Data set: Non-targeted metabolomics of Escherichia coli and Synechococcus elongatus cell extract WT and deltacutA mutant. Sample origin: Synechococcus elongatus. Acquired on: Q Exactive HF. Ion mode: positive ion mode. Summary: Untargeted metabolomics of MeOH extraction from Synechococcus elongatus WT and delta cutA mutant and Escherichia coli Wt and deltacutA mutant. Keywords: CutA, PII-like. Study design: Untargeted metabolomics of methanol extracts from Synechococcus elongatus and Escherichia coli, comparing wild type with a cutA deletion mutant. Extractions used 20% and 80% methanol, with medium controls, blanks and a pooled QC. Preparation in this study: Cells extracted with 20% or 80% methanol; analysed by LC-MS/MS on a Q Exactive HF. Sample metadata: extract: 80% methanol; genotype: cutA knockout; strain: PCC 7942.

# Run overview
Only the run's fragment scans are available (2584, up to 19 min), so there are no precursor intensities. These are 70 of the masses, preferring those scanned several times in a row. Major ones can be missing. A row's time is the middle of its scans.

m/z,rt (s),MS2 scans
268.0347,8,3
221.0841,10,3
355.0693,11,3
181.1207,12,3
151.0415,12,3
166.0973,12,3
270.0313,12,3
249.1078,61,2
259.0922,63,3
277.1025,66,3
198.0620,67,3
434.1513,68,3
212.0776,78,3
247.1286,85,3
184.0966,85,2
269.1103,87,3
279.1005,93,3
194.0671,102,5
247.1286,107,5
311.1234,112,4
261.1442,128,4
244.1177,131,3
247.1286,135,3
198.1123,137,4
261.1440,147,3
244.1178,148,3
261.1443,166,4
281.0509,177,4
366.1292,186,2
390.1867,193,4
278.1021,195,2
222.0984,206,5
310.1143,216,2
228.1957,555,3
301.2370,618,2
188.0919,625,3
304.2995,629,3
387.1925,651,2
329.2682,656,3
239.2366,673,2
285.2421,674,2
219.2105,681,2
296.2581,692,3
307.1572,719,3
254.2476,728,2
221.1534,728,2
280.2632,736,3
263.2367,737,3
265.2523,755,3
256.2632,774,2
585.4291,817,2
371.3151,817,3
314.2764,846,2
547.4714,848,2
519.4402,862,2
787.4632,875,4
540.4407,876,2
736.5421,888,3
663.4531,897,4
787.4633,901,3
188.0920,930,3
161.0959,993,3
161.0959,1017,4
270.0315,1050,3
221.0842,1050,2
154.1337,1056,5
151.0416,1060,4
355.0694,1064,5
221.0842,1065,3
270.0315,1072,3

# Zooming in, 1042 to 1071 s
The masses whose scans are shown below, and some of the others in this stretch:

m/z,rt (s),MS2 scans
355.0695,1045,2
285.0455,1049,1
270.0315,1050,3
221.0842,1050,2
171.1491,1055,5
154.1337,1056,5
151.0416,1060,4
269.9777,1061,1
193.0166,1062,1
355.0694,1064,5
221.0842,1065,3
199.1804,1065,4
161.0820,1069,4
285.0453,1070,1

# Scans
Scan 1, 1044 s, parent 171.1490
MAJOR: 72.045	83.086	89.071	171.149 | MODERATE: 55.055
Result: Likely formula C9H18N2O ([M+H]+, ion C9H19N2O+).
Candidates for C9H18N2O [M+H]+, with the chance of each: 3-Cyclohexyl-1,1-dimethylurea, CN(C)C(=O)NC1CCCCC1 0.28 | other 0.72
Annotated peaks: 171.149: precursor | 89.071: C3H9N2O+ | 83.086: C6H11+ | 72.045: C3H6NO+ | 55.055: C4H7+

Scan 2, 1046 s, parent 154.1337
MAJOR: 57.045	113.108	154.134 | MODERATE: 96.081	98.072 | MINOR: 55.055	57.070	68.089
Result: Composition C8H16N3+; not identified further.
Annotated peaks: 154.134: precursor | 113.108: C6H13N2+ | 98.072: C4H8N3+ | 96.081: C6H10N+ | 57.070: C4H9+ | 57.045: C2H5N2+ | 55.055: C4H7+

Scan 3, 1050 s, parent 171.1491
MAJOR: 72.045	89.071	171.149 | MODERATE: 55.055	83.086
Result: Likely formula C9H18N2O ([M+H]+, ion C9H19N2O+).
Candidates for C9H18N2O [M+H]+, with the chance of each: 3-Cyclohexyl-1,1-dimethylurea, CN(C)C(=O)NC1CCCCC1 0.28 | other 0.72
Annotated peaks: 171.149: precursor | 89.071: C3H9N2O+ | 83.086: C6H11+ | 72.045: C3H6NO+ | 55.055: C4H7+

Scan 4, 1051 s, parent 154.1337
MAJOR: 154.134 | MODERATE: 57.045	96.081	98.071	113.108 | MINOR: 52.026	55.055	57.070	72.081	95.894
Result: Composition C8H16N3+; not identified further.
Annotated peaks: 154.134: precursor | 113.108: C6H13N2+ | 98.071: C4H8N3+ | 96.081: C6H10N+ | 72.081: C4H10N+ | 57.070: C4H9+ | 57.045: C2H5N2+ | 55.055: C4H7+

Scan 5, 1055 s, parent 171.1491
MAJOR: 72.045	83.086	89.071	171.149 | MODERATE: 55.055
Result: Likely formula C9H18N2O ([M+H]+, ion C9H19N2O+).
Candidates for C9H18N2O [M+H]+, with the chance of each: 3-Cyclohexyl-1,1-dimethylurea, CN(C)C(=O)NC1CCCCC1 0.28 | other 0.72
Annotated peaks: 171.149: precursor | 89.071: C3H9N2O+ | 83.086: C6H11+ | 72.045: C3H6NO+ | 55.055: C4H7+

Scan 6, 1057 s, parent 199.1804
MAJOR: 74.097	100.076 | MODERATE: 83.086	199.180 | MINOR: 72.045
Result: Likely formula C11H22N2O ([M+H]+, ion C11H23N2O+).
Candidates for C11H22N2O [M+H]+, with the chance of each: 3-cyclohexyl-1,1-diethylurea, CCN(CC)C(=O)NC1CCCCC1 0.20 | other 0.80
Annotated peaks: 199.180: precursor | 100.076: C5H10NO+ | 83.086: C6H11+ | 74.097: C4H12N+ | 72.045: C3H6NO+

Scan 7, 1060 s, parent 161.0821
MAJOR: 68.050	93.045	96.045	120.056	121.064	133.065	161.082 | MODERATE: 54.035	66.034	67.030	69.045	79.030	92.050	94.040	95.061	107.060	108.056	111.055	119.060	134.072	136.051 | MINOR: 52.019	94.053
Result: Composition C8H9N4+; not identified further.
Annotated peaks: 161.082: precursor | 134.072: C7H8N3+ | 121.064: C6H7N3+• | 120.056: C6H6N3+ | 119.060: C7H7N2+ | 108.056: C5H6N3+ | 107.060: C6H7N2+ | 95.061: C5H7N2+ | 94.040: C4H4N3+ | 93.045: C5H5N2+ | 92.050: C6H6N+ | 79.030: C4H3N2+ | 69.045: C3H5N2+ | 68.050: C4H6N+ | 67.030: C3H3N2+ | 66.034: C4H4N+ | 54.035: C3H4N+ | 52.019: C3H2N+

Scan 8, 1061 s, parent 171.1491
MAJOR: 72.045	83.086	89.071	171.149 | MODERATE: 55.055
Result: Likely formula C9H18N2O ([M+H]+, ion C9H19N2O+).
Candidates for C9H18N2O [M+H]+, with the chance of each: 3-Cyclohexyl-1,1-dimethylurea, CN(C)C(=O)NC1CCCCC1 0.28 | other 0.72
Annotated peaks: 171.149: precursor | 89.071: C3H9N2O+ | 83.086: C6H11+ | 72.045: C3H6NO+ | 55.055: C4H7+

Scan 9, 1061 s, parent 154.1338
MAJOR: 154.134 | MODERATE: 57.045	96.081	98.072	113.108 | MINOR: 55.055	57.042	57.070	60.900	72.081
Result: Composition C8H16N3+; not identified further.
Annotated peaks: 154.134: precursor | 113.108: C6H13N2+ | 98.072: C4H8N3+ | 96.081: C6H10N+ | 72.081: C4H10N+ | 57.070: C4H9+ | 57.045: C2H5N2+ | 55.055: C4H7+

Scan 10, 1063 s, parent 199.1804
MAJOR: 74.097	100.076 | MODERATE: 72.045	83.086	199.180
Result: Likely formula C11H22N2O ([M+H]+, ion C11H23N2O+).
Candidates for C11H22N2O [M+H]+, with the chance of each: 3-cyclohexyl-1,1-diethylurea, CCN(CC)C(=O)NC1CCCCC1 0.20 | other 0.80
Annotated peaks: 199.180: precursor | 100.076: C5H10NO+ | 83.086: C6H11+ | 74.097: C4H12N+ | 72.045: C3H6NO+

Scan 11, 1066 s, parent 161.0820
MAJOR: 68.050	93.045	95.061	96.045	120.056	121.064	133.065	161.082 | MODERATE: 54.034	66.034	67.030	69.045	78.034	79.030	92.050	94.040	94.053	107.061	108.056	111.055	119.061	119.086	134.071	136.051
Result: Composition C8H9N4+; not identified further.
Annotated peaks: 161.082: precursor | 134.071: C7H8N3+ | 121.064: C6H7N3+• | 120.056: C6H6N3+ | 119.061: C7H7N2+ | 108.056: C5H6N3+ | 107.061: C6H7N2+ | 95.061: C5H7N2+ | 94.040: C4H4N3+ | 93.045: C5H5N2+ | 92.050: C6H6N+ | 79.030: C4H3N2+ | 78.034: C5H4N+ | 69.045: C3H5N2+ | 68.050: C4H6N+ | 67.030: C3H3N2+ | 66.034: C4H4N+ | 54.034: C3H4N+

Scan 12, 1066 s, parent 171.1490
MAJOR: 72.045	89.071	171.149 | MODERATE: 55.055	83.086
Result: Likely formula C9H18N2O ([M+H]+, ion C9H19N2O+).
Candidates for C9H18N2O [M+H]+, with the chance of each: 3-Cyclohexyl-1,1-dimethylurea, CN(C)C(=O)NC1CCCCC1 0.28 | other 0.72
Annotated peaks: 171.149: precursor | 89.071: C3H9N2O+ | 83.086: C6H11+ | 72.045: C3H6NO+ | 55.055: C4H7+

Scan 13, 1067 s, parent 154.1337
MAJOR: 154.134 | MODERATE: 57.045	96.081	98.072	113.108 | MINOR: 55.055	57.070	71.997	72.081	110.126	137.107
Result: Composition C8H16N3+; not identified further.
Annotated peaks: 154.134: precursor | 137.107: C8H13N2+ | 113.108: C6H13N2+ | 98.072: C4H8N3+ | 96.081: C6H10N+ | 72.081: C4H10N+ | 57.070: C4H9+ | 57.045: C2H5N2+ | 55.055: C4H7+

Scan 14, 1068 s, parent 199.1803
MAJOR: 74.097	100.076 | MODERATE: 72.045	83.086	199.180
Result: Likely formula C11H22N2O ([M+H]+, ion C11H23N2O+).
Candidates for C11H22N2O [M+H]+, with the chance of each: 3-cyclohexyl-1,1-diethylurea, CCN(CC)C(=O)NC1CCCCC1 0.20 | other 0.80
Annotated peaks: 199.180: precursor | 100.076: C5H10NO+ | 83.086: C6H11+ | 74.097: C4H12N+ | 72.045: C3H6NO+

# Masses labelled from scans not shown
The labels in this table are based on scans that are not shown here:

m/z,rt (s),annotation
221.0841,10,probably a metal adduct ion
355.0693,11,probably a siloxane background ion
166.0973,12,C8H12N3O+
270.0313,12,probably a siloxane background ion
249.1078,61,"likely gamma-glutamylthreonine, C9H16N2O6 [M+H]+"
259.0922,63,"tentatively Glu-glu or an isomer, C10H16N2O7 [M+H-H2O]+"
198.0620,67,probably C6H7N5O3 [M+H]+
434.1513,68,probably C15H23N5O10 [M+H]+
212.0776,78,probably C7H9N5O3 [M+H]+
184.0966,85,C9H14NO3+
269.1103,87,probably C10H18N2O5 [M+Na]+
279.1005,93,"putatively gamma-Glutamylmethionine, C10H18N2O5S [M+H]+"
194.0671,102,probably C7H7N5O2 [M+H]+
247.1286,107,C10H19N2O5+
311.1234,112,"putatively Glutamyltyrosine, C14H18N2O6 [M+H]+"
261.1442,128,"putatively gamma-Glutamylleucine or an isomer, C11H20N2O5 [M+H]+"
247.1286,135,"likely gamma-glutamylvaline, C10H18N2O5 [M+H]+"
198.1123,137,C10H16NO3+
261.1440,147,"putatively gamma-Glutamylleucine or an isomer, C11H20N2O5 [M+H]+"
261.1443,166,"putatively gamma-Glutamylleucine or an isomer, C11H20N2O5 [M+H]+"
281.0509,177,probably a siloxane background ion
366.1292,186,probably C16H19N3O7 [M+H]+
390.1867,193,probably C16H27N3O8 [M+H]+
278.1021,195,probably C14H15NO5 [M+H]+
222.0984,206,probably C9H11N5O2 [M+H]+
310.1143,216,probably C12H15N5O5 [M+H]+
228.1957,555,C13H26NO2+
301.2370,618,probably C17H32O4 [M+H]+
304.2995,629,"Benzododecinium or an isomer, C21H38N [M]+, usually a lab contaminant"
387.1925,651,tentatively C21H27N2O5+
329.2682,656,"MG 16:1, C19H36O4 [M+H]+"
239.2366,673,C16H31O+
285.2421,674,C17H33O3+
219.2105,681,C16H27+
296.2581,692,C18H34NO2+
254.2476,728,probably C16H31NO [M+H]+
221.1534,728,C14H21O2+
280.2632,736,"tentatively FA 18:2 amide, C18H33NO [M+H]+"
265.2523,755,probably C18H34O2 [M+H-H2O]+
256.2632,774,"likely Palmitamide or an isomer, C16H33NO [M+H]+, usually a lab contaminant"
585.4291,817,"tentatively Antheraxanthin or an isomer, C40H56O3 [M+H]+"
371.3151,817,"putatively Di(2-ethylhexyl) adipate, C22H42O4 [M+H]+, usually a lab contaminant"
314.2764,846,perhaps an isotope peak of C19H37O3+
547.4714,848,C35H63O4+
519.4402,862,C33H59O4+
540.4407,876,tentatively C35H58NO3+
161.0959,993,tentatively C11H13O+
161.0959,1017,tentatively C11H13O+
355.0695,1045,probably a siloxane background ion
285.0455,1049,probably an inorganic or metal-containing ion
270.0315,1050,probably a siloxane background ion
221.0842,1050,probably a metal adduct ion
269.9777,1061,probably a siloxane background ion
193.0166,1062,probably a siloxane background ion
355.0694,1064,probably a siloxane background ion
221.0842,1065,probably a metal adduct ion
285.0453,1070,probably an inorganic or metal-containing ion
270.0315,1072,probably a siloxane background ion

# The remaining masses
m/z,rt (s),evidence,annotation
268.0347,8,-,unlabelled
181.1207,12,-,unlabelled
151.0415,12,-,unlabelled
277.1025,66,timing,probably [M+H]+ of the molecule that gives 259.0922 (tentatively Glu-glu or an isomer)
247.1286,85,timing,probably [M+H]+ of the molecule that gives 269.1103 (C10H18N2O5)
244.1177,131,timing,probably [M+H-NH3]+ of the molecule that gives 261.1442 (putatively gamma-Glutamylleucine or an isomer)
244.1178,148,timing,probably [M+H-NH3]+ of the molecule that gives 261.1440 (putatively gamma-Glutamylleucine or an isomer)
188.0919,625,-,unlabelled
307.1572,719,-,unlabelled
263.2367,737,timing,probably [M+H-NH3]+ of the molecule that gives 280.2632 (tentatively FA 18:2 amide)
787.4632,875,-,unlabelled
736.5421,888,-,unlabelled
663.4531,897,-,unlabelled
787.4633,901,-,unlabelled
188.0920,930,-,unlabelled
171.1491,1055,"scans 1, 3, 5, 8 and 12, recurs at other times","probably C9H18N2O [M+H]+ (perhaps background, or a peak's tail)"
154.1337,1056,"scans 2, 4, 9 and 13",C8H16N3+
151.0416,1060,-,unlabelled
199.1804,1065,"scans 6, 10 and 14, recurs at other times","probably C11H22N2O [M+H]+ (perhaps background, or a peak's tail)"
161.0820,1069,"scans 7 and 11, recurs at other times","C8H9N4+ (perhaps background, or a peak's tail)"

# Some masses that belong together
- At 63 s, 2 masses probably come from one molecule, tentatively Glu-glu or an isomer (C10H16N2O7): 259.0922 [M+H-H2O]+ and 277.1025 [M+H]+.
- At 87 s, 2 masses probably come from one molecule, C10H18N2O5: 269.1103 [M+Na]+ and 247.1286 [M+H]+.
- At 128 s, 2 masses probably come from one molecule, putatively gamma-Glutamylleucine or an isomer (C11H20N2O5): 261.1442 [M+H]+ and 244.1177 [M+H-NH3]+.
- At 147 s, 2 masses probably come from one molecule, putatively gamma-Glutamylleucine or an isomer (C11H20N2O5): 261.1440 [M+H]+ and 244.1178 [M+H-NH3]+.
- At 736 s, 2 masses probably come from one molecule, tentatively FA 18:2 amide (C18H33NO): 280.2632 [M+H]+ and 263.2367 [M+H-NH3]+.